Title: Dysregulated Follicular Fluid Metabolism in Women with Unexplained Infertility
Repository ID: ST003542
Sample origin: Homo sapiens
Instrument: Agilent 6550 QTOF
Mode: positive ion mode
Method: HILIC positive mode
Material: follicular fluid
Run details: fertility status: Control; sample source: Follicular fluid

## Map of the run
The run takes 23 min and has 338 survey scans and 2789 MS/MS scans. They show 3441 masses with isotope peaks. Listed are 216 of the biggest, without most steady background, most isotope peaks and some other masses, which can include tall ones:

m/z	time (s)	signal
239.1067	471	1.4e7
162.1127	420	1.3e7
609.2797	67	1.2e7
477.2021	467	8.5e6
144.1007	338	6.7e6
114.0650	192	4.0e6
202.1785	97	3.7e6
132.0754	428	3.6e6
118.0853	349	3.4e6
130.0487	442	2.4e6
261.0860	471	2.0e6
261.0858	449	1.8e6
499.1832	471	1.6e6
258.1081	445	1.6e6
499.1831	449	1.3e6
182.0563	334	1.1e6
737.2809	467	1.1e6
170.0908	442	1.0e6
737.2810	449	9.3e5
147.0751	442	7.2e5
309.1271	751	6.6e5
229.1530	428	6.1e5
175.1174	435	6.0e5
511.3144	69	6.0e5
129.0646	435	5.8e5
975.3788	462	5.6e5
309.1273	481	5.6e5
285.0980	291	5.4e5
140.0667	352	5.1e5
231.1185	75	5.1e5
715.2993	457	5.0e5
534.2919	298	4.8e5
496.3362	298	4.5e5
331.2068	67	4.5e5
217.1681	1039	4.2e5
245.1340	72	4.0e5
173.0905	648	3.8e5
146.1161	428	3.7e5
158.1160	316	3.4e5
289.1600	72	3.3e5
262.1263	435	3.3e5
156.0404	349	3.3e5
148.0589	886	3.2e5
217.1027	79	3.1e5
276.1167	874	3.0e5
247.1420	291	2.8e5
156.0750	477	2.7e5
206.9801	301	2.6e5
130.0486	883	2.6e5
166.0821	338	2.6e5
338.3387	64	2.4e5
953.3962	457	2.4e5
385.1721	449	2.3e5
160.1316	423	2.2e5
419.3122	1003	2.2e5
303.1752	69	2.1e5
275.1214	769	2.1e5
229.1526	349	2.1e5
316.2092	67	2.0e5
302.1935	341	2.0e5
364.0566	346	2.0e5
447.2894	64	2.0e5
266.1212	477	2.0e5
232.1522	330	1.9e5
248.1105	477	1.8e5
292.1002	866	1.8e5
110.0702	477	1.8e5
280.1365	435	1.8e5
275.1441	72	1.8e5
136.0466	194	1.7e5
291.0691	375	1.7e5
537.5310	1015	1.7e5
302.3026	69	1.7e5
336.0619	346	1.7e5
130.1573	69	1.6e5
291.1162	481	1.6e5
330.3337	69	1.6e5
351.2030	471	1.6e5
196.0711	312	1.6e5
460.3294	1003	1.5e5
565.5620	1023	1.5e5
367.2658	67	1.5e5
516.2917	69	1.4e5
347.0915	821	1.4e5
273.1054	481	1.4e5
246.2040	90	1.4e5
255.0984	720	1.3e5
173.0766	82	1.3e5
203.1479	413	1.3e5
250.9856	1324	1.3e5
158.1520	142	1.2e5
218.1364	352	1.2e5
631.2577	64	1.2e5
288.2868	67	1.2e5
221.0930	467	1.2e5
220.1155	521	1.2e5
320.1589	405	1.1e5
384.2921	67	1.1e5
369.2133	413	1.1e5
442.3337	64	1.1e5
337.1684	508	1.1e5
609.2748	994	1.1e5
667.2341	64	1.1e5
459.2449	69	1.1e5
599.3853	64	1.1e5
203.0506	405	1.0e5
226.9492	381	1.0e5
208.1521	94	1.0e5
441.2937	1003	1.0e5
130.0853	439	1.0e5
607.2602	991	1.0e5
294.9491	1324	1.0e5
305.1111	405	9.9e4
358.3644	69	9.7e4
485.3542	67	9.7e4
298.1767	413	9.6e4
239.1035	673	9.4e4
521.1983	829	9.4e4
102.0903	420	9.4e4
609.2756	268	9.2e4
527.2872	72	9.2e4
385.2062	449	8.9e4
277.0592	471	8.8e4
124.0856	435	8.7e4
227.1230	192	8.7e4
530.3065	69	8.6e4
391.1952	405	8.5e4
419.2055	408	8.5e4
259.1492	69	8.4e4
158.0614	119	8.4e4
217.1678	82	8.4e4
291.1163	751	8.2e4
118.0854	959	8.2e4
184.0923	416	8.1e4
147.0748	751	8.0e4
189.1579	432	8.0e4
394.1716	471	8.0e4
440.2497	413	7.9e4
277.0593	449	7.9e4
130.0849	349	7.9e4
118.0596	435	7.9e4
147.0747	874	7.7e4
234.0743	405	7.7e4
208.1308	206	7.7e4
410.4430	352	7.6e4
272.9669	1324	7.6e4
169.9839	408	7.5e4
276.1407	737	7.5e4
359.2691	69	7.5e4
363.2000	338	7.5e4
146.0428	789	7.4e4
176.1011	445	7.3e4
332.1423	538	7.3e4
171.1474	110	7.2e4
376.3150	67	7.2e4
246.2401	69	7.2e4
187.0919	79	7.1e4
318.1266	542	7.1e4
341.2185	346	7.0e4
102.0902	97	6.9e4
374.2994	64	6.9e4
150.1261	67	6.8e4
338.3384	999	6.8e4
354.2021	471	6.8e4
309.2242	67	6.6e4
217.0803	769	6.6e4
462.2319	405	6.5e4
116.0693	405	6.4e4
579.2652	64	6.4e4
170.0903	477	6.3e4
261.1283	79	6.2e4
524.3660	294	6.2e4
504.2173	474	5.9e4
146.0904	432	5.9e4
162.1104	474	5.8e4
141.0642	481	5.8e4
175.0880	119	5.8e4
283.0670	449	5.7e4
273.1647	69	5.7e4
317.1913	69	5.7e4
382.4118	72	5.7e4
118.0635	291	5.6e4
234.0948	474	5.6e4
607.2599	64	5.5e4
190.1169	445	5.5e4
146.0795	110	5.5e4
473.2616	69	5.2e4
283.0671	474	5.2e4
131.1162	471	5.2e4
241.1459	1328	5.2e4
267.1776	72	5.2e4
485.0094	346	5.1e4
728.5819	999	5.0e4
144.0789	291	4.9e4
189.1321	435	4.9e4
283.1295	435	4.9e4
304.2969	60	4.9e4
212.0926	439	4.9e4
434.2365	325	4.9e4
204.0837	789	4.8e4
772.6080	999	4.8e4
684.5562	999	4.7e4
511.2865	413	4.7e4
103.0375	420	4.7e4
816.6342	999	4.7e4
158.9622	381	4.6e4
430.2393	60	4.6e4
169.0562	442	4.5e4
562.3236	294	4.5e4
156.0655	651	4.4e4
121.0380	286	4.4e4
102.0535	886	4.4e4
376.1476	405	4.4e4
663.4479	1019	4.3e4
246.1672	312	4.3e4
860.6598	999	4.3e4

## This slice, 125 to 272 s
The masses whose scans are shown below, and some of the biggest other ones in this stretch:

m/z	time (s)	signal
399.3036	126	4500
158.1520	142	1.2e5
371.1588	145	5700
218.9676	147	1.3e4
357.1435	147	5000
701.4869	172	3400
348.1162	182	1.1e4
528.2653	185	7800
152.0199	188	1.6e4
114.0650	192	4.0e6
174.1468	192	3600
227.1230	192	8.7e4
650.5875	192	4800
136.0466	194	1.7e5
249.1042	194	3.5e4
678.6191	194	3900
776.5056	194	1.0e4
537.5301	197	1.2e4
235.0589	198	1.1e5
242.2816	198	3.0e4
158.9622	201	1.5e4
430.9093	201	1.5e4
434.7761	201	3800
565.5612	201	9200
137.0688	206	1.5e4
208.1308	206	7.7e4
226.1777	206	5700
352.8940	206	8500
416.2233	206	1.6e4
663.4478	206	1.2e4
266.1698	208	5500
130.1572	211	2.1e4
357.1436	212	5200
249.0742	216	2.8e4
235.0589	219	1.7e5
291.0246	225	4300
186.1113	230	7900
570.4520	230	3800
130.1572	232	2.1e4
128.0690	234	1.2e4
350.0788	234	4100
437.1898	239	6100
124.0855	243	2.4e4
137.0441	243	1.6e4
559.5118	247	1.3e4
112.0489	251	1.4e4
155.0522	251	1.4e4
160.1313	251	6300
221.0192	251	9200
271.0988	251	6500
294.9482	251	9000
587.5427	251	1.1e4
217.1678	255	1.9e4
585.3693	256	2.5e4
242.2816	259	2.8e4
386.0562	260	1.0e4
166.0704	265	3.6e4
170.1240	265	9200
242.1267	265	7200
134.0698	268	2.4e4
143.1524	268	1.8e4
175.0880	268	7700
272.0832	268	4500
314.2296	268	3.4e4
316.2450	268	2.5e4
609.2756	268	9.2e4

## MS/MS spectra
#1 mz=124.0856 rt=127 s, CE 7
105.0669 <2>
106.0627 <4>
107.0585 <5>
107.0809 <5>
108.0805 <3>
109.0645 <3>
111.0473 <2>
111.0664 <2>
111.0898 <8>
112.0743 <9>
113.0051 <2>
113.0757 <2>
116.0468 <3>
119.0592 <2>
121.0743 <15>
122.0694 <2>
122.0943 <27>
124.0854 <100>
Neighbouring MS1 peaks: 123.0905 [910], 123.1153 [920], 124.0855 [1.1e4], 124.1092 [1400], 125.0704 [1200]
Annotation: Tentative composition C6H10N3+. The call may need more than this one scan.

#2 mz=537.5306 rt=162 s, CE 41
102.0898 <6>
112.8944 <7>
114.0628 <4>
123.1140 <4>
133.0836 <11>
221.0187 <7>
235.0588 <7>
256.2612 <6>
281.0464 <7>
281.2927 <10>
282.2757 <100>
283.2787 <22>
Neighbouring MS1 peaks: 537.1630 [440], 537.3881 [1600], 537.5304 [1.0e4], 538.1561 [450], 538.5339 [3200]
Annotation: Tentatively N-[2-(hexadecanoylamino)ethyl]hexadecanamide, CCCCCCCCCCCCCCCC(=O)NCCNC(=O)CCCCCCCCCCCCCCC or a related isomer (C34H68N2O2, [M+H]+). Likely class: Fatty Acyls. This scan alone may not settle the call.
Peak assignments:
102.0898: C5H12NO+
256.2612: C16H34NO+
281.2927: C18H37N2+
282.2757: C18H36NO+

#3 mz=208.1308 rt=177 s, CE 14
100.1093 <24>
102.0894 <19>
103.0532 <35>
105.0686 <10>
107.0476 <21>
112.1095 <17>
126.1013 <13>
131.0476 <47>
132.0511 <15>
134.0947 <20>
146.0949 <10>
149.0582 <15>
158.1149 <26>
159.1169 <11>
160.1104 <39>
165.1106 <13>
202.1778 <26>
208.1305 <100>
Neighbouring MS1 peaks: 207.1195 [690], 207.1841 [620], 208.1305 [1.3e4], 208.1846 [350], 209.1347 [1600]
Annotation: Tentative composition C12H18NO2+. The call may need more than this one scan.

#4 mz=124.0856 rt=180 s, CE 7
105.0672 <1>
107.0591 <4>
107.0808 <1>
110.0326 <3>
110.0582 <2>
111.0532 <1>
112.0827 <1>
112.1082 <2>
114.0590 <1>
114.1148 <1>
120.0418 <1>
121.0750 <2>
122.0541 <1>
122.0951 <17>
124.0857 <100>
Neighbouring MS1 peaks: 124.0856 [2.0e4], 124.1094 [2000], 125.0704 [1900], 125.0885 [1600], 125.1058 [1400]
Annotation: Precursor loses NH3 to 107.0591. Fragments with one fitting formula: 107.0591 C6H7N2+. No confident formula. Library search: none.

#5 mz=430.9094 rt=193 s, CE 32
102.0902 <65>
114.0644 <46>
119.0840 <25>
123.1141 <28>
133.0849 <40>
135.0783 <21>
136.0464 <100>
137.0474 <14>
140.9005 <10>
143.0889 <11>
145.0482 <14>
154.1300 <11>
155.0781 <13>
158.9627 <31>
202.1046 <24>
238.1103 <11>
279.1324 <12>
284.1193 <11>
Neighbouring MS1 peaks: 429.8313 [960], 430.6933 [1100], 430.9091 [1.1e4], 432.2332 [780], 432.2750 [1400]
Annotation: Fragments with one fitting formula: 119.0840 C9H11+, 114.0644 C4H8N3O+. No confident formula. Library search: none.

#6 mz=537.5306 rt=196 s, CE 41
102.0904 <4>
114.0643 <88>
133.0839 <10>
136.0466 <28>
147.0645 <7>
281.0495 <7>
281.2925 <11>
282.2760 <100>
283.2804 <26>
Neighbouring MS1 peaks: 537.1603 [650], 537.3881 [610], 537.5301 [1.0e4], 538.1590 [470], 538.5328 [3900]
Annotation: Tentative composition C34H69N2O2+. Much of the strong signal is not assigned to this ion.

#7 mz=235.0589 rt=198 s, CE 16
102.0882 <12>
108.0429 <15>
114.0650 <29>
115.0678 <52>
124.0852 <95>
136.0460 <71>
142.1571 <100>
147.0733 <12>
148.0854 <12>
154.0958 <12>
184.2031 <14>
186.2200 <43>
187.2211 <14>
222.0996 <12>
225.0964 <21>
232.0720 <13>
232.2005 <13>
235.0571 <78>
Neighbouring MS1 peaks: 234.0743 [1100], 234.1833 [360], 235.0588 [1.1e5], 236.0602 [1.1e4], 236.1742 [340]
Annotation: Tentative composition C12H11O5+. Possibly formed in the source. Much of the strong signal is not assigned to this ion.

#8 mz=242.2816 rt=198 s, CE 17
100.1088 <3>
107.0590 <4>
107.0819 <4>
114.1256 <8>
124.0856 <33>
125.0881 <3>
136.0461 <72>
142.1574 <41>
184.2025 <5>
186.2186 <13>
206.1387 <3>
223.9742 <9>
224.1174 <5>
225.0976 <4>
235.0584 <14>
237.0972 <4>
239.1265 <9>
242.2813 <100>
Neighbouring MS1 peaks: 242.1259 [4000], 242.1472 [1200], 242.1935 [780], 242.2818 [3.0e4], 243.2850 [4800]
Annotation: Tentative composition C16H36N+.

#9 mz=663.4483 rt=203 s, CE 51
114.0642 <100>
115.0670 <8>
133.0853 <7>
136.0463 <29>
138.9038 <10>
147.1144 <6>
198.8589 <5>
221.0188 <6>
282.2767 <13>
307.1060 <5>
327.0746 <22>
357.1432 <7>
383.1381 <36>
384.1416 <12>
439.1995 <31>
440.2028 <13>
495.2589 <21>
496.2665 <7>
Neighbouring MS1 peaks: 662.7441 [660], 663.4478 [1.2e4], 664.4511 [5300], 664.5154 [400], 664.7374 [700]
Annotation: The ion is C42H64O4P+. Much of the strong signal is not assigned to this ion.

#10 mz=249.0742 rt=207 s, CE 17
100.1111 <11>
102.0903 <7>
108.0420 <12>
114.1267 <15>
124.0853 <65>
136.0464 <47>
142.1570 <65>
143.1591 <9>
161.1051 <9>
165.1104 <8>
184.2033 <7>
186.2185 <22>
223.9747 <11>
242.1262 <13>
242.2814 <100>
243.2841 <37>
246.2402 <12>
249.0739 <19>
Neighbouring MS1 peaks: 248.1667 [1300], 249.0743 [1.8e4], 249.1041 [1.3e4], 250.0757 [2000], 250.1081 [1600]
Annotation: Fragments with one fitting formula: 124.0853 C6H10N3+, 100.1111 C6H14N+. No confident formula. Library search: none.

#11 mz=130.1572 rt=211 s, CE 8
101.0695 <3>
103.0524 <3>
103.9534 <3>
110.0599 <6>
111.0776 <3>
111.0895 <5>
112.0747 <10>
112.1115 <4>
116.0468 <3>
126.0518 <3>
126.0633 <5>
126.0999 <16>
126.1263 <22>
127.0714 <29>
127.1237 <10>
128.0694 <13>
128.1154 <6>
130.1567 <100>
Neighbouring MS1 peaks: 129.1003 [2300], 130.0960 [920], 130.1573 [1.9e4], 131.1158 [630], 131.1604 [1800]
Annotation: No confident formula. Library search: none.

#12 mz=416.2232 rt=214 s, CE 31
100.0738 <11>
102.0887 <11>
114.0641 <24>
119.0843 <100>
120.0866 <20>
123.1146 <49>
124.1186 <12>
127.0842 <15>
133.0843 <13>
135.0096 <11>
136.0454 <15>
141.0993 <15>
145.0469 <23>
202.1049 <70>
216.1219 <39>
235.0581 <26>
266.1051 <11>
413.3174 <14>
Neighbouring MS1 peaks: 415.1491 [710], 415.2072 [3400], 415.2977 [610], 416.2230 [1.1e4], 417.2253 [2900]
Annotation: Fragments with one fitting formula: 119.0843 C9H11+. No confident formula. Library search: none.

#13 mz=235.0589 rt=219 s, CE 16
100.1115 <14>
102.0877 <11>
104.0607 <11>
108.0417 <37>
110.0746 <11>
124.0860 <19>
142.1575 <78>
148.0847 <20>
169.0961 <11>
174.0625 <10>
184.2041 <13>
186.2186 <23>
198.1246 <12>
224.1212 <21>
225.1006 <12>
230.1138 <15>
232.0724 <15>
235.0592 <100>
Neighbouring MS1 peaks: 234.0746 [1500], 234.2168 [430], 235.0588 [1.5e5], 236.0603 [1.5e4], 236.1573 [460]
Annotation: No confident formula. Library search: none.

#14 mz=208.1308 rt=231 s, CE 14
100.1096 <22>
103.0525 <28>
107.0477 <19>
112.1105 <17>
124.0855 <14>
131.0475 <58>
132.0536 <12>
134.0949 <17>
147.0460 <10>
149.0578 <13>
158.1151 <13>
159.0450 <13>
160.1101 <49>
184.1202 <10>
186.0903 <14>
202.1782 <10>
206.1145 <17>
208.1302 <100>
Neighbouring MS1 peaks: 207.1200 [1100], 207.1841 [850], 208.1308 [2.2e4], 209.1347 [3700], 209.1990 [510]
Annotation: Tentative composition C12H18NO2+. This scan alone may not settle the call.

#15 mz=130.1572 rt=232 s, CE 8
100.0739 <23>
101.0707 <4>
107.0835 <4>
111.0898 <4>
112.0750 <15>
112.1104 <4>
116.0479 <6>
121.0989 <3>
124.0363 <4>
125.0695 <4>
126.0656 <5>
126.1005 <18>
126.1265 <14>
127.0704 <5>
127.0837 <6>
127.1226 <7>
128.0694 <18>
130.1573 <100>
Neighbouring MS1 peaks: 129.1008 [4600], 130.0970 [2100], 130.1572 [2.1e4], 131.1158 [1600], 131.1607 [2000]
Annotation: No confident formula. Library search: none.

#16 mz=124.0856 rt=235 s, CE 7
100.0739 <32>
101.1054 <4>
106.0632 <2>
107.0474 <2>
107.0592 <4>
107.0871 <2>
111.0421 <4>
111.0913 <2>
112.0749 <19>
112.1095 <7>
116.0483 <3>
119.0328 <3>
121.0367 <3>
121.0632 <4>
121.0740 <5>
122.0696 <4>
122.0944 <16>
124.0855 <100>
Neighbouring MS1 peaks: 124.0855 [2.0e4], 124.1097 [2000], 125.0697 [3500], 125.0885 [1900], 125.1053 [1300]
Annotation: Tentative composition C6H10N3+. The call may need more than this one scan.

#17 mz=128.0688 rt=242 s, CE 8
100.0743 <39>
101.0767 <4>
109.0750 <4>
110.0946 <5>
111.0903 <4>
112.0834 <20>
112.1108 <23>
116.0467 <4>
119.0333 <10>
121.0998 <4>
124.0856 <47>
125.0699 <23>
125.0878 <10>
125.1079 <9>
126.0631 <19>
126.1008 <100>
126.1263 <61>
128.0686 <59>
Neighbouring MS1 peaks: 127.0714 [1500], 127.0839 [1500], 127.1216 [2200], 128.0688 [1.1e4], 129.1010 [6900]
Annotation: Tentative composition C6H10NO2+. Possibly formed in the source. Much of the strong signal is not assigned to this ion.

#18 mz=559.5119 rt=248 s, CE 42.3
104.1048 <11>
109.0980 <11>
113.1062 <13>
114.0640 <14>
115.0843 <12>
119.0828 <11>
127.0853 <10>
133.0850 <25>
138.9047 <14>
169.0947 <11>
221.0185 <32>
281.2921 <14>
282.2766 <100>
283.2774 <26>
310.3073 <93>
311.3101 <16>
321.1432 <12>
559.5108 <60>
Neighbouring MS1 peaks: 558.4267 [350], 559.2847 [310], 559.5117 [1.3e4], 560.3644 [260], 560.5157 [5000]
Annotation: Ion C34H68N2NaO2+, likely [M+Na]+ of C34H68N2O2; structure open. Another ion of the same compound would help confirm this.
Peak assignments:
113.1062: C6H13N2+
127.0853: C6H11N2O+
281.2921: C18H37N2+
282.2766: C18H36NO+
310.3073: C20H40NO+
559.5108: C34H68N2NaO2+ precursor

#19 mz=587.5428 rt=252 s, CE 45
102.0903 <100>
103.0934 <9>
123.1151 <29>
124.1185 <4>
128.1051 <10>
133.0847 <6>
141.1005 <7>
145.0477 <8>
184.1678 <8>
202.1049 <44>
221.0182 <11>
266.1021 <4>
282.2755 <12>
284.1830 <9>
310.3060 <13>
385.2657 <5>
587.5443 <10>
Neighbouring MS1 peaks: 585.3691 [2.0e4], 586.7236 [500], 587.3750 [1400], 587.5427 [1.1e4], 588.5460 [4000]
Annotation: Ion C36H72N2NaO2+, likely [M+Na]+ of C36H72N2O2; structure open. Another ion of the same compound would help confirm this.
Peak assignments:
102.0903: C5H12NO+
123.1151: C9H15+
128.1051: C7H14NO+
141.1005: C7H13N2O+
184.1678: C11H22NO+
282.2755: C18H36NO+
310.3060: C20H40NO+
587.5443: C36H72N2NaO2+ precursor

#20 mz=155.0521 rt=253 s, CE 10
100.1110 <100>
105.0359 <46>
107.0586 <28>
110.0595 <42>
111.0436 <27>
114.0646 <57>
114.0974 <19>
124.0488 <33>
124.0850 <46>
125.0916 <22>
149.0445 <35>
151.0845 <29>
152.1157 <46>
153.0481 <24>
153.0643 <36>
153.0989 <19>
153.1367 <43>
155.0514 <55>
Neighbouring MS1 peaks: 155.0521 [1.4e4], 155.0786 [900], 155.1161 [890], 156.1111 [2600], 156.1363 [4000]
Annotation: No confident formula. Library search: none.

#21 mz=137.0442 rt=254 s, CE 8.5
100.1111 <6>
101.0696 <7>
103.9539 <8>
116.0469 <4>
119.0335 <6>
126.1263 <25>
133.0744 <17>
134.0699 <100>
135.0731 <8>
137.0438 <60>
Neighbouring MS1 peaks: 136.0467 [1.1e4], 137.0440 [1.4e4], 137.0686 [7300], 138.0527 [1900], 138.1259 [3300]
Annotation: No confident formula. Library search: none.

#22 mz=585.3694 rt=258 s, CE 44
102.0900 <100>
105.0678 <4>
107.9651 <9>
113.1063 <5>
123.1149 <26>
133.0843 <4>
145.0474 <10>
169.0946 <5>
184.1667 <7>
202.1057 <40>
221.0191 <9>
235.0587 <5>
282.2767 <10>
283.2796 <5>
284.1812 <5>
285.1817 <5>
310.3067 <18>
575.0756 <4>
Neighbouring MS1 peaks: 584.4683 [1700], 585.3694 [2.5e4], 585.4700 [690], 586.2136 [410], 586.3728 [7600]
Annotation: Fragments with one fitting formula: 123.1149 C9H15+, 113.1063 C6H13N2+. No confident formula. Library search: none.

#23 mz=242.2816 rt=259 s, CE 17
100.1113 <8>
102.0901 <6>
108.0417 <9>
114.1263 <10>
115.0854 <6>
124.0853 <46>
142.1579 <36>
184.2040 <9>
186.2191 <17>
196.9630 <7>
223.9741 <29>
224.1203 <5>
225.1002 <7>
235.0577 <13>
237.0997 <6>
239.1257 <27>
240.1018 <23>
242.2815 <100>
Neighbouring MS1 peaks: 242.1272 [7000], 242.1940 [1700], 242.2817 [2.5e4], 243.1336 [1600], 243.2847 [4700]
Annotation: Tentative composition C16H36N+.

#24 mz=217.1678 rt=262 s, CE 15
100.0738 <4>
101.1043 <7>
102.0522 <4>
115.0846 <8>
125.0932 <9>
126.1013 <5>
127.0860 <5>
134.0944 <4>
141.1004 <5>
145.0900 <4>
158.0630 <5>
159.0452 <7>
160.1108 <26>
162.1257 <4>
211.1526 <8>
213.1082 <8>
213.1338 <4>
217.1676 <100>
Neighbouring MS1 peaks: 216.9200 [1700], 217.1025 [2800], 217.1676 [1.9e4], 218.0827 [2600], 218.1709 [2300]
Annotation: Fragments with one fitting formula: 162.1257 C11H16N+, 160.1108 C11H14N+. No confident formula. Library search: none.

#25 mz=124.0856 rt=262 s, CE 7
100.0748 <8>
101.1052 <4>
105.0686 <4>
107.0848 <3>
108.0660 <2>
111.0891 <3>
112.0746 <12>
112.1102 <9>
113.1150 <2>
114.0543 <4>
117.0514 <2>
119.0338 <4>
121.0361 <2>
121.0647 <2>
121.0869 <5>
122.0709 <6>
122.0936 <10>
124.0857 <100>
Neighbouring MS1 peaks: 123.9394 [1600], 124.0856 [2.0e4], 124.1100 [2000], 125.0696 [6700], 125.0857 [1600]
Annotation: Fragments with one fitting formula: 107.0848 C8H11+. No confident formula. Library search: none.

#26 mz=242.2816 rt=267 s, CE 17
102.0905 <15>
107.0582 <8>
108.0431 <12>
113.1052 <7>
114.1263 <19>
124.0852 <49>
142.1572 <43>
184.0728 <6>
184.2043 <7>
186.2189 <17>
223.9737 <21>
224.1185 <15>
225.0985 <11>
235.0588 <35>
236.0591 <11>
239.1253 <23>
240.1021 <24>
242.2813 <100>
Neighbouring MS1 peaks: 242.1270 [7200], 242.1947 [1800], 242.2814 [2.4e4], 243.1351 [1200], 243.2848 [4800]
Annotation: Tentative composition C16H36N+.

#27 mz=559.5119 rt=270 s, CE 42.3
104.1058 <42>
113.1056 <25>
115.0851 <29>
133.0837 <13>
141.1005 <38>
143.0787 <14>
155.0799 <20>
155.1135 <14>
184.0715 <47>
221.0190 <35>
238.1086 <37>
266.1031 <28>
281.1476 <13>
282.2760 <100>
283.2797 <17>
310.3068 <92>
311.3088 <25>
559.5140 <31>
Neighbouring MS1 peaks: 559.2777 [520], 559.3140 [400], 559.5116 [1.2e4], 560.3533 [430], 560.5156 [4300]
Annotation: Fragments with one fitting formula: 115.0851 C5H11N2O+, 113.1056 C6H13N2+, 104.1058 C5H14NO+. No confident formula. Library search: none.

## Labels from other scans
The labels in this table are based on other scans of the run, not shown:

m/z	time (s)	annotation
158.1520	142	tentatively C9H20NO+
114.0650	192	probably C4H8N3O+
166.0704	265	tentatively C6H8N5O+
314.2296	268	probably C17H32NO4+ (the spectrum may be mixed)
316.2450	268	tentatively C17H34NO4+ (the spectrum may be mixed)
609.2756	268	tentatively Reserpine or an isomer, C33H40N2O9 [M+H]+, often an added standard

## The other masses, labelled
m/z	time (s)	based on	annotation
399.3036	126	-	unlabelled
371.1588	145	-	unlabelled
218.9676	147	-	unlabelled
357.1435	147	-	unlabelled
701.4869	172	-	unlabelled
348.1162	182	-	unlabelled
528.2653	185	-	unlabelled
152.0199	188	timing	probably [M+K]+ of the molecule that gives 114.0650 (C4H7N3O)
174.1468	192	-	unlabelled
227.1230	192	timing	probably [2M+H]+ of the molecule that gives 114.0650 (C4H7N3O)
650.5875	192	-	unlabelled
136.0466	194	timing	probably [M+Na]+ of the molecule that gives 114.0650 (C4H7N3O)
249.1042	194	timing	probably [2M+Na]+ of the molecule that gives 114.0650 (C4H7N3O)
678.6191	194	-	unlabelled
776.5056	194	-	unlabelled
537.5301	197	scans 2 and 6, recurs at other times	tentatively N-[2-(hexadecanoylamino)ethyl]hexadecanamide or an isomer, C34H68N2O2 [M+H]+, usually a lab contaminant (perhaps background, or a peak's tail)
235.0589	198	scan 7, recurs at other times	tentatively C12H11O5+ (the spectrum may be mixed) (perhaps background, or a peak's tail)
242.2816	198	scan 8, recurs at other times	tentatively C16H36N+ (perhaps background, or a peak's tail)
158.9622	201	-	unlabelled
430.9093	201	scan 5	unlabelled
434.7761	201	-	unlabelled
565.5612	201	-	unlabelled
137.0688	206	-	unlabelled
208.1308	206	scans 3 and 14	tentatively C12H18NO2+
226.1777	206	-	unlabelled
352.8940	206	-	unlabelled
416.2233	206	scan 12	unlabelled
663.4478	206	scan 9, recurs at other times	probably C42H64O4P+ (the spectrum may be mixed) (perhaps background, or a peak's tail)
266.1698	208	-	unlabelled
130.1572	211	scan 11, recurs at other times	unlabelled (perhaps background, or a peak's tail)
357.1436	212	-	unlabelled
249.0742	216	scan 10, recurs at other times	unlabelled (perhaps background, or a peak's tail)
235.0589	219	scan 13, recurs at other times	unlabelled (perhaps background, or a peak's tail)
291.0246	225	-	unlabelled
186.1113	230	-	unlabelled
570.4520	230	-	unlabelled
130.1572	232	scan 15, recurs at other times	unlabelled (perhaps background, or a peak's tail)
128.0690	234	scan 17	tentatively C6H10NO2+ (the spectrum may be mixed)
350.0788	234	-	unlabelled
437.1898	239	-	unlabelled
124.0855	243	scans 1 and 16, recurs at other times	tentatively C6H10N3+ (perhaps background, or a peak's tail)
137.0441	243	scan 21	unlabelled
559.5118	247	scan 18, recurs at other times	probably C34H68N2O2 [M+Na]+ (perhaps background, or a peak's tail)
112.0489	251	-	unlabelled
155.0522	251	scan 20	unlabelled
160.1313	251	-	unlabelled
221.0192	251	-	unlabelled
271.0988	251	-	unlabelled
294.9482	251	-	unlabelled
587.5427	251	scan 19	probably C36H72N2O2 [M+Na]+
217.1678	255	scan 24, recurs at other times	unlabelled (perhaps background, or a peak's tail)
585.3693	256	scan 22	unlabelled
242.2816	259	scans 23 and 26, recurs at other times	tentatively C16H36N+ (perhaps background, or a peak's tail)
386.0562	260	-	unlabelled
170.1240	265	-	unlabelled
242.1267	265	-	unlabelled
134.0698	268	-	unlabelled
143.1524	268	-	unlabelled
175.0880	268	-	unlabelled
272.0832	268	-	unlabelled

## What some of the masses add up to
- At 192 s, 5 masses probably come from one molecule, C4H7N3O: 114.0650 [M+H]+, 136.0466 [M+Na]+, 152.0199 [M+K]+, 227.1230 [2M+H]+ and 249.1042 [2M+Na]+.